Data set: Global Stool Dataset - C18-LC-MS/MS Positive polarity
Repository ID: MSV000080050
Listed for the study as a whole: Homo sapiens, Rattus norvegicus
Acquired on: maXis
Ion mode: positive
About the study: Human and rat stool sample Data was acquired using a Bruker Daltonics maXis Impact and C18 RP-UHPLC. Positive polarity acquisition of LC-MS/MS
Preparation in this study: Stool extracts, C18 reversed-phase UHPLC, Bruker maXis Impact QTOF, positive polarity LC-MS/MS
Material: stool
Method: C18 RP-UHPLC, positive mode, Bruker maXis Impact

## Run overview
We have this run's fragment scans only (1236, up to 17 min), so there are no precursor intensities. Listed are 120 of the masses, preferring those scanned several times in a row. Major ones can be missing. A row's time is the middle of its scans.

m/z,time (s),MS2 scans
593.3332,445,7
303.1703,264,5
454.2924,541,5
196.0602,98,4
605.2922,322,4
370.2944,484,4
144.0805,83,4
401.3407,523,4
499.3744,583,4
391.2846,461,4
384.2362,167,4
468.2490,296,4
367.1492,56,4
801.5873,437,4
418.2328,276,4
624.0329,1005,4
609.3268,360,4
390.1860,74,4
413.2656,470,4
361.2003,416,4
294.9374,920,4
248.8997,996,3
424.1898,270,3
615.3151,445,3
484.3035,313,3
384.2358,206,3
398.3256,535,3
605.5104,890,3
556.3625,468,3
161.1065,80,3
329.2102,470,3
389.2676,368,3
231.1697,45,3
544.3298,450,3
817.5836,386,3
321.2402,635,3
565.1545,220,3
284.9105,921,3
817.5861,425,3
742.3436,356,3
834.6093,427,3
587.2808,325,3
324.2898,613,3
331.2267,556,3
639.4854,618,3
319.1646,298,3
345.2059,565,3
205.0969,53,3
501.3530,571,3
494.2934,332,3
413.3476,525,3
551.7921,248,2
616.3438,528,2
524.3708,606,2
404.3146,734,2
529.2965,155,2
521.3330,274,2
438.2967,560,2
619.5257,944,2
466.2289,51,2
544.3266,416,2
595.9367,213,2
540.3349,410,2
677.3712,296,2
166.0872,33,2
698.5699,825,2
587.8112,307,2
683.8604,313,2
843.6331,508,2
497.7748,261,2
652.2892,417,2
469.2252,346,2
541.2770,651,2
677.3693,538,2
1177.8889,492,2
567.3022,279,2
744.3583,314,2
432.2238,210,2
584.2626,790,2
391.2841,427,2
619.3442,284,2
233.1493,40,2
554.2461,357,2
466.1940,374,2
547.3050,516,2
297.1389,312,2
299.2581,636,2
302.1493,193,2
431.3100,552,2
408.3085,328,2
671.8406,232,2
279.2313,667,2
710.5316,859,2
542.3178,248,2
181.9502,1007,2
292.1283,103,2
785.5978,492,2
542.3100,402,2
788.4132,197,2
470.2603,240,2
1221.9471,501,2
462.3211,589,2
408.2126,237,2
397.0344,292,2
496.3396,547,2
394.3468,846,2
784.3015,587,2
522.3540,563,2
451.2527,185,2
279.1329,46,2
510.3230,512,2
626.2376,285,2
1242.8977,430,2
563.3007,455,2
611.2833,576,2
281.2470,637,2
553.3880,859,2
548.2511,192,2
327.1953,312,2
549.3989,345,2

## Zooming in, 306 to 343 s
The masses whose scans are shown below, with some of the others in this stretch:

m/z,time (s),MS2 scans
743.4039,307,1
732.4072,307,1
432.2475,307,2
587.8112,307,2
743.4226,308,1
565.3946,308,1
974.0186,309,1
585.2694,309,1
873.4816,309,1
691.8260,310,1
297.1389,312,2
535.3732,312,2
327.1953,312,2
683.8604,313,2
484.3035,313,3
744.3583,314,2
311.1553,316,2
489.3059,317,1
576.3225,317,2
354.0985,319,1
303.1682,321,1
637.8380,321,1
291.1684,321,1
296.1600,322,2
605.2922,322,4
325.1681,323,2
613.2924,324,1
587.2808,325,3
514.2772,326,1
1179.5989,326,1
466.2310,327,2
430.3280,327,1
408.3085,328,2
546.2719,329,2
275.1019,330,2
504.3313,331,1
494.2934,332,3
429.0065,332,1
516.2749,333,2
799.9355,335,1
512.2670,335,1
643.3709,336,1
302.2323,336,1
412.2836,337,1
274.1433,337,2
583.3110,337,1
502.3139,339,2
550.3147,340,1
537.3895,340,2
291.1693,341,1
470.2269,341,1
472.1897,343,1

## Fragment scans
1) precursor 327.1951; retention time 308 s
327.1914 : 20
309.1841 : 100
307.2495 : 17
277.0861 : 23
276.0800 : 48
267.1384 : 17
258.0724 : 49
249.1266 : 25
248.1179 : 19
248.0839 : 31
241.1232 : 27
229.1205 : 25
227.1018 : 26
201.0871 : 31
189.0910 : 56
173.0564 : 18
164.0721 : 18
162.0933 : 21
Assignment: Composition C21H27O3+; not identified further. Some main peaks are unassigned, so the spectrum may be mixed.

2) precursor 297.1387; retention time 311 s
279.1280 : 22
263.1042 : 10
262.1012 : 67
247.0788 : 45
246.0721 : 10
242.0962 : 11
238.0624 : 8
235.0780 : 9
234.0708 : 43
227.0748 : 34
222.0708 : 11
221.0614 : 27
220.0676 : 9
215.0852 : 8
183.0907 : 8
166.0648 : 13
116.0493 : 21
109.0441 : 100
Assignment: Putatively Didesmethyl-citalopram (C18H17FN2O, [M+H]+): N#Cc1ccc2c(c1)COC2(CCCN)c1ccc(F)cc1.
Peak formulas, by exact mass: 109.0441 = C7H6F+ fluorobenzyl; 183.0907 = C12H11N2+; 222.0708 = C15H9FN+ loss of C3H9NO; 227.0748 = C14H10FNO+•; 234.0708 = C16H9FN+; 242.0962 = C15H13FNO+ loss of C3H5N; 247.0788 = C17H10FN+•; 262.1012 = C18H13FN+ loss of H2O + NH3; 279.1280 = C18H16FN2+ loss of H2O

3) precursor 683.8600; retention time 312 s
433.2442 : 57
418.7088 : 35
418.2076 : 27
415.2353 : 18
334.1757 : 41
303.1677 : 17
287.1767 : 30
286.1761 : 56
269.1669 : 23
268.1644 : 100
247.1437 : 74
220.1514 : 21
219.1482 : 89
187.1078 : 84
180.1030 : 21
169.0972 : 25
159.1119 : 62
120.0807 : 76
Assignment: By mass alone: 120.0807 C8H10N+. Commonly read as 120.0807 (phenylalanine immonium), though other structures fit. No formula scored well. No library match.

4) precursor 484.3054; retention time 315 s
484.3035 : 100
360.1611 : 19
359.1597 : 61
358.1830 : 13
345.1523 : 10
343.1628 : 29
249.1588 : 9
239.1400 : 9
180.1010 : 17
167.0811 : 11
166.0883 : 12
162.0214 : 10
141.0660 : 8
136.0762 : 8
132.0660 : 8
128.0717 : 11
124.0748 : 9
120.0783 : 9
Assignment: By mass alone: 136.0762 C8H10NO+, 132.0660 C5H10NO3+. No formula scored well. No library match.

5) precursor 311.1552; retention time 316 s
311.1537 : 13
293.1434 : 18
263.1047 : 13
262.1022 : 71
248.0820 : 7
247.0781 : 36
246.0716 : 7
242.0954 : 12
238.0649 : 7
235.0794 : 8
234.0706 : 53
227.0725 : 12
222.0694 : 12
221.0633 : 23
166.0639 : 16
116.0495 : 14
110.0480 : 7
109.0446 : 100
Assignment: C19H19FN2O, [M+H]+: N-desmethyl-citalopram or an isomer (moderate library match). c1(C#N)ccc2c(c1)COC2(CCCNC)c1ccc(F)cc1.
Peak formulas, by exact mass: 109.0446 = C7H6F+; 166.0639 = C12H8N+; 221.0633 = C15H8FN+•; 222.0694 = C15H9FN+ loss of C4H11NO; 227.0725 = C14H10FNO+•; 234.0706 = C16H9FN+; 238.0649 = C15H9FNO+ loss of C4H11N; 242.0954 = C15H13FNO+ loss of C4H7N; 247.0781 = C17H10FN+•; 262.1022 = C18H13FN+; 293.1434 = C19H18FN2+ loss of H2O; 311.1537 = C19H20FN2O+ precursor

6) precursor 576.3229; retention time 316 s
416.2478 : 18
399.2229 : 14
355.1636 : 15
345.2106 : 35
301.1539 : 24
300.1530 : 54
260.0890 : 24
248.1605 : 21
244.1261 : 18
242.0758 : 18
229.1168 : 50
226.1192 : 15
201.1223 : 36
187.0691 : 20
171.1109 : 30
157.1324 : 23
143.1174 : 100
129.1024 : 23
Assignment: By mass alone: 129.1024 C6H13N2O+. No formula scored well. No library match.

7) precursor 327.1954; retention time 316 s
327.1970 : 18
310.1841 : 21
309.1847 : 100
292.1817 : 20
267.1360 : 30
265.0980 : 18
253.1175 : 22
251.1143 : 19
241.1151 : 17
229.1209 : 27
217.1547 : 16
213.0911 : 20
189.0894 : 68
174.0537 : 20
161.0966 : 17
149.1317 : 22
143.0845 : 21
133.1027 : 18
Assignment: Composition C21H27O3+; not identified further. Some main peaks are unassigned, so the spectrum may be mixed.

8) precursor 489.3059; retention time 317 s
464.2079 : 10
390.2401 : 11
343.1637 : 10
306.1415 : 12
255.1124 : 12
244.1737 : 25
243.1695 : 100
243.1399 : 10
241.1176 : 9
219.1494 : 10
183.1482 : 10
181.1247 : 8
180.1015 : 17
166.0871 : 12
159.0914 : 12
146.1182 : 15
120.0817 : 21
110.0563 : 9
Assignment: Tentative composition C26H41N4O5+. Confidence 0.78.
Peak formulas, by exact mass: 159.0914 = C10H11N2+; 180.1015 = C10H14NO2+; 183.1482 = C10H19N2O+; 219.1494 = C13H19N2O+; 241.1176 = C11H17N2O4+; 243.1695 = C12H23N2O3+; 255.1124 = C15H15N2O2+; 343.1637 = C19H23N2O4+

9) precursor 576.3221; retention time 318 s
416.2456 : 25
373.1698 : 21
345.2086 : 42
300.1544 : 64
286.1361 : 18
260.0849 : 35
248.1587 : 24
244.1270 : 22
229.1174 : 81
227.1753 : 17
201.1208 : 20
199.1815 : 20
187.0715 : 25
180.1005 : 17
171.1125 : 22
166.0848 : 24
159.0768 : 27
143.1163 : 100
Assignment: No formula scored well. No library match.

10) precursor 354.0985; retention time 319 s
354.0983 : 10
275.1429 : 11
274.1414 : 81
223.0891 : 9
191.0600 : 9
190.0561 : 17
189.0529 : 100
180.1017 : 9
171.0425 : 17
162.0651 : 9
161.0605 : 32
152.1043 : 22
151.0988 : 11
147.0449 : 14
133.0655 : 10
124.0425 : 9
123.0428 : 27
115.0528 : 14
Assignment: C16H20NO6S+; most likely C16H19NO6S as [M+H]+. No structure assigned. Confidence 0.94.
Chance of each structure for C16H19NO6S [M+H]+: 0.08 O=C(C=CC=Cc1ccc(O)c(OS(=O)(=O)O)c1)N1CCCCC1 (in silico); 0.07 O=C(C=CC=Cc1ccc(OS(=O)(=O)O)c(O)c1)N1CCCCC1 (in silico); 0.85 something else
Peak formulas, by exact mass: 123.0428 = C7H7O2+; 124.0425 = C3H10NO2S+; 151.0988 = C9H13NO+•; 171.0425 = C11H7O2+; 180.1017 = C10H14NO2+; 189.0529 = C11H9O3+; 274.1414 = C16H20NO3+ loss of SO3; 354.0983 = C16H20NO6S+ precursor

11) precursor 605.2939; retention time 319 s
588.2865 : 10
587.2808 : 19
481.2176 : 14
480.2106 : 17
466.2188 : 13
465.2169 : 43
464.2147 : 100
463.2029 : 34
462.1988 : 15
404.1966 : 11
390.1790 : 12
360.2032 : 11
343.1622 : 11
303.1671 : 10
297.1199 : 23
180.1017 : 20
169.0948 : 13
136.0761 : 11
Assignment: C33H41N4O7+; most likely C33H40N4O7 as [M+H]+. No structure assigned. Confidence 0.82. Likely class: Tetrapyrroles and derivatives.
Peak formulas, by exact mass: 136.0761 = C8H10NO+; 180.1017 = C10H14NO2+; 360.2032 = C20H28N2O4+•; 390.1790 = C23H24N3O3+; 404.1966 = C24H26N3O3+; 462.1988 = C26H28N3O5+; 463.2029 = C30H27N2O3+; 464.2147 = C26H30N3O5+; 480.2106 = C26H30N3O6+; 481.2176 = C28H33O7+

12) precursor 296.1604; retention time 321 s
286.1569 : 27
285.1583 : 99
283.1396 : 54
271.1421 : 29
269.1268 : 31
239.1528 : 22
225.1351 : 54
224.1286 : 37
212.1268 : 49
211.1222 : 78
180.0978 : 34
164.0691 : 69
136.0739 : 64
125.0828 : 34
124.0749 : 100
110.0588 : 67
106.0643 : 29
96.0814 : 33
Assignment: By mass alone: 106.0643 C7H8N+, 96.0814 C6H10N+. No formula scored well. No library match.

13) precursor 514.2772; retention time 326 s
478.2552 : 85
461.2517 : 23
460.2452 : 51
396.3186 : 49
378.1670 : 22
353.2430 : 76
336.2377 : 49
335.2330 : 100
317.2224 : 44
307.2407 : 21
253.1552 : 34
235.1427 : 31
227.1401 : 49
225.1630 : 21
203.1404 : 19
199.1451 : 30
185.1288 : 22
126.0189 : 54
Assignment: Losses from the precursor: 2 H2O to 478.2552, 3 H2O to 460.2452. By mass alone: 126.0189 C5H4NO3+. Candidate ion formulas, none certain: C27H41NNaO7+, score 0.11. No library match.

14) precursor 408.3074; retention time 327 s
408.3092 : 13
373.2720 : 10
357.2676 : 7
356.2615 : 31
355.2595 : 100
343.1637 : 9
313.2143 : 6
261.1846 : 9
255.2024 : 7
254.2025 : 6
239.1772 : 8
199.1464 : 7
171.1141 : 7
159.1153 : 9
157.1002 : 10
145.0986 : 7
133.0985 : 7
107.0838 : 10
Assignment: By mass alone: 157.1002 C12H13+. No formula scored well. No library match.

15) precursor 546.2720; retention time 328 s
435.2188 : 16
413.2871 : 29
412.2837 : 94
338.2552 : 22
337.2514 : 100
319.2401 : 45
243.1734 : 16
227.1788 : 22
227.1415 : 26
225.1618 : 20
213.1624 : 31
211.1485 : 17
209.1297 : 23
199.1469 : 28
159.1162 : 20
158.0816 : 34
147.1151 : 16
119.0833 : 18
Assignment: C26H44NO9S+; most likely C26H43NO9S as [M+H]+. No structure assigned. Confidence 0.89. Likely class: Steroids and steroid derivatives.
Chance of each structure for C26H43NO9S [M+H]+: 0.15 CC(CCC(=O)NCC(=O)O)C1CCC2C3C(O)CC4CC(OS(=O)(=O)O)CCC4(C)C3CC(O)C12C; 0.07 CC(CCC(=O)NCC(=O)O)C1CCC2C3C(OS(=O)(=O)O)CC4CC(O)CCC4(C)C3CC(O)C12C; 0.78 something else
Peak formulas, by exact mass: 158.0816 = C7H12NO3+; 159.1162 = C12H15+; 199.1469 = C15H19+; 211.1485 = C16H19+; 213.1624 = C16H21+; 225.1618 = C17H21+; 227.1415 = C16H19O+; 227.1788 = C17H23+; 243.1734 = C17H23O+; 319.2401 = C24H31+; 337.2514 = C24H33O+; 435.2188 = C24H35O5S+

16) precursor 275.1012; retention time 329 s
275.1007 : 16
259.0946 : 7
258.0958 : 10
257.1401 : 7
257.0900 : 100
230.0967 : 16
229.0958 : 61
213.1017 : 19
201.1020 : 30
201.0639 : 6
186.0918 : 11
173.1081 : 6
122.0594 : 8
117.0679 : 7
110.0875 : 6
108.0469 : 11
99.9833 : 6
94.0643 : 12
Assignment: C14H15N2O4+; most likely C14H14N2O4 as [M+H]+. No structure assigned. Confidence 0.88. Likely class: Pyridines and derivatives.
Peak formulas, by exact mass: 94.0643 = C6H8N+; 122.0594 = C7H8NO+; 186.0918 = C12H12NO+ loss of C2H3NO3; 201.1020 = C12H13N2O+ loss of C2H2O3; 213.1017 = C13H13N2O+ loss of CH2O3; 229.0958 = C13H13N2O2+ loss of CH2O2; 257.0900 = C14H13N2O3+ loss of H2O; 275.1007 = C14H15N2O4+ precursor

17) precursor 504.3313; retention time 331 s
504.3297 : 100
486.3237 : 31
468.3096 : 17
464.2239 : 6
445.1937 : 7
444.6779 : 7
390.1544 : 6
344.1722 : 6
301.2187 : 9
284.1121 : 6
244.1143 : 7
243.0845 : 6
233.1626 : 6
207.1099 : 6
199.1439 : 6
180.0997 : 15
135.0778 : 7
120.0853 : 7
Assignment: Losses from the precursor: 2 H2O to 468.3096. No formula scored well. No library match.

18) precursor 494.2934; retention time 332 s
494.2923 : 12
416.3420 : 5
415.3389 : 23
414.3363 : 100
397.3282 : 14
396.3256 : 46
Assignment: C27H44NO5S+; most likely C27H43NO5S as [M+H]+. No structure assigned. Confidence 0.81.
Peak formulas, by exact mass: 396.3256 = C27H42NO+ loss of H2O4S; 414.3363 = C27H44NO2+ loss of SO3; 494.2923 = C27H44NO5S+ precursor

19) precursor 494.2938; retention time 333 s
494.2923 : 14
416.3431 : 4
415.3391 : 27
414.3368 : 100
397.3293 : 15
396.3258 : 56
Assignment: C27H44NO5S+; most likely C27H43NO5S as [M+H]+. No structure assigned. Confidence 0.81.
Peak formulas, by exact mass: 396.3258 = C27H42NO+ loss of H2O4S; 414.3368 = C27H44NO2+ loss of SO3; 494.2923 = C27H44NO5S+ precursor

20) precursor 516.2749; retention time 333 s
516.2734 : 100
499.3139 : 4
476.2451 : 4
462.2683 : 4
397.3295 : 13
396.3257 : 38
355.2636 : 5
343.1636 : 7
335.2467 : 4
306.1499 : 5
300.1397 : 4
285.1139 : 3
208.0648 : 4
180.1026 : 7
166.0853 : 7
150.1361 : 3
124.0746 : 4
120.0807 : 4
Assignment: Appears at about the same time as scan 18, and together they fit one molecule, C27H43NO5S, as [M+H]+ there and [M+Na]+ here. So this ion is probably C27H43NNaO5S+.

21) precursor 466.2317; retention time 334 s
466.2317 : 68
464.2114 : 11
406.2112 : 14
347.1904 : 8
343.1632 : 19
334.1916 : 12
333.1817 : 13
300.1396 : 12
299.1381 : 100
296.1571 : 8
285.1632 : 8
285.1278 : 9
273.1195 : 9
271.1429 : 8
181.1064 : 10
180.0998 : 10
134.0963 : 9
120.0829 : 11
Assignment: Losses from the precursor: C2H4O2 to 406.2112. By mass alone: 134.0963 C9H12N+. No formula scored well. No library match.

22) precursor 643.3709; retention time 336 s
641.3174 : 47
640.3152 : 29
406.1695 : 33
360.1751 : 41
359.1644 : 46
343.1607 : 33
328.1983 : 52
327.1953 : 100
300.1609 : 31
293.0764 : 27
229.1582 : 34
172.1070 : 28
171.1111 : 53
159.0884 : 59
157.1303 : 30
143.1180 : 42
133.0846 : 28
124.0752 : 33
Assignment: By mass alone: 172.1070 C7H14N3O2+, 143.1180 C7H15N2O+. No formula scored well. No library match.

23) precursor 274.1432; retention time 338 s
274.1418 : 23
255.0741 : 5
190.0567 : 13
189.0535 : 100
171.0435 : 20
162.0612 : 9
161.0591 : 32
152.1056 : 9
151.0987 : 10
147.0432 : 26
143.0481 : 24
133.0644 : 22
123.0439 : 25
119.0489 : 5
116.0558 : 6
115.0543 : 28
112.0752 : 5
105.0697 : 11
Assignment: Composition C16H20NO3+; not identified further. Confidence 1.00.
Peak formulas, by exact mass: 105.0697 = C8H9+; 112.0752 = C6H10NO+; 115.0543 = C9H7+; 119.0489 = C8H7O+; 123.0439 = C7H7O2+; 133.0644 = C9H9O+; 143.0481 = C10H7O+; 147.0432 = C9H7O2+; 152.1056 = C9H14NO+; 161.0591 = C10H9O2+; 171.0435 = C11H7O2+; 189.0535 = C11H9O3+ loss of C5H11N; 274.1418 = C16H20NO3+ precursor

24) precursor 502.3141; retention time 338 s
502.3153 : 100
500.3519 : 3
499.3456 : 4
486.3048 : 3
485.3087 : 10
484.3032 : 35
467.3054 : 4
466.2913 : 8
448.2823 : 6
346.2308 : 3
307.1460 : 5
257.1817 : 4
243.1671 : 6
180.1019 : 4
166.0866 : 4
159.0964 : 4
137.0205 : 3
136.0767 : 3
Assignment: Tentative composition C27H45NNaO6+. Confidence 0.54.
Peak formulas, by exact mass: 137.0205 = C5H6NaO3+; 166.0866 = C9H12NO2+; 180.1019 = C10H14NO2+; 484.3032 = C27H43NNaO5+ loss of H2O; 502.3153 = C27H45NNaO6+ precursor

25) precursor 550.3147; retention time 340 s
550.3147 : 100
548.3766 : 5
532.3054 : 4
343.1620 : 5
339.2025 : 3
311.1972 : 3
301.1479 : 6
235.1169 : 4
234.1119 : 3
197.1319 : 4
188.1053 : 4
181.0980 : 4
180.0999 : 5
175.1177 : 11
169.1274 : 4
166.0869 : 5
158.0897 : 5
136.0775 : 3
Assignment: Losses from the precursor: H2O to 532.3054. No formula scored well. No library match.

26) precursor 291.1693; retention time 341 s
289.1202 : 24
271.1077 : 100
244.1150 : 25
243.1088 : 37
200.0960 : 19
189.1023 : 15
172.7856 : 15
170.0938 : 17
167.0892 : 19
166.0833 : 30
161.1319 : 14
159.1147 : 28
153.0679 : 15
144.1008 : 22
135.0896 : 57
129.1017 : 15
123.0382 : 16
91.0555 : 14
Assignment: Tentative composition C16H23N2O3+. This scan alone may not settle the call. Some main peaks are unassigned, so the spectrum may be mixed.

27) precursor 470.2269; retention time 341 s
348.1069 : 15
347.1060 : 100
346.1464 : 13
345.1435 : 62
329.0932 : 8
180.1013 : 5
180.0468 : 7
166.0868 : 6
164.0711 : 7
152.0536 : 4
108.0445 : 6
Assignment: By mass alone: 166.0868 C9H12NO2+, 108.0445 C6H6NO+. No formula scored well. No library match.

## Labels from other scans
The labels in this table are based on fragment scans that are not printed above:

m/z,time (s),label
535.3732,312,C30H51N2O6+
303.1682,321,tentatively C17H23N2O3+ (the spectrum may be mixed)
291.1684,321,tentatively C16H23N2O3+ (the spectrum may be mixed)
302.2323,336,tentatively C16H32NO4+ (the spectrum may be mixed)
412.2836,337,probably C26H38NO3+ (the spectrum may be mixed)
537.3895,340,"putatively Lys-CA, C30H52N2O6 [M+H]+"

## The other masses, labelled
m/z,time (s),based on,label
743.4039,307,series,"likely an ethoxylated polymer, in a series with steps of C2H4O"
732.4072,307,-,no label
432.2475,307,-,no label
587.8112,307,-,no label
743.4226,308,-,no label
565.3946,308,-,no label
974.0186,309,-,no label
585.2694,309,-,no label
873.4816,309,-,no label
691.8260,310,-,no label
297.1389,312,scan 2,"putatively Didesmethyl-citalopram, C18H17FN2O [M+H]+"
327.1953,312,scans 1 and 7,probably C21H27O3+ (the spectrum may be mixed)
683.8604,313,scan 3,no label
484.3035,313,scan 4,no label
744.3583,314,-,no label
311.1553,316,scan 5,"tentatively N-desmethyl-citalopram or an isomer, C19H19FN2O [M+H]+"
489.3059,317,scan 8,tentatively C26H41N4O5+
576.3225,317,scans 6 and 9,no label
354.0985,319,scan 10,probably C16H19NO6S [M+H]+
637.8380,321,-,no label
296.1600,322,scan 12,no label
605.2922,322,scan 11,probably C33H40N4O7 [M+H]+
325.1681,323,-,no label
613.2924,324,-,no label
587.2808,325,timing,probably [M+H-H2O]+ of the molecule that gives 605.2922 (C33H40N4O7)
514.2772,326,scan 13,no label
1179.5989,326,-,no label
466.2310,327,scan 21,no label
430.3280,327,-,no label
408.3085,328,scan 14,no label
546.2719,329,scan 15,probably C26H43NO9S [M+H]+
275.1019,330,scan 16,probably C14H14N2O4 [M+H]+
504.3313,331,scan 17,no label
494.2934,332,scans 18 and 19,probably C27H43NO5S [M+H]+
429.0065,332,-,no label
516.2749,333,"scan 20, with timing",probably [M+Na]+ of the molecule that gives 494.2934 (C27H43NO5S)
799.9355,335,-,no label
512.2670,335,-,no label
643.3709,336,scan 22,no label
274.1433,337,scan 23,C16H20NO3+
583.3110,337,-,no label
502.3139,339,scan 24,tentatively C27H45NNaO6+
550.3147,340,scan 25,no label
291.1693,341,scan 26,tentatively C16H23N2O3+ (the spectrum may be mixed)
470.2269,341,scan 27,no label
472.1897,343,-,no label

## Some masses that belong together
- At 322 s, 2 masses probably come from one molecule, C33H40N4O7: 605.2922 [M+H]+ and 587.2808 [M+H-H2O]+.
- At 332 s, 2 masses probably come from one molecule, C27H43NO5S: 494.2934 [M+H]+ and 516.2749 [M+Na]+.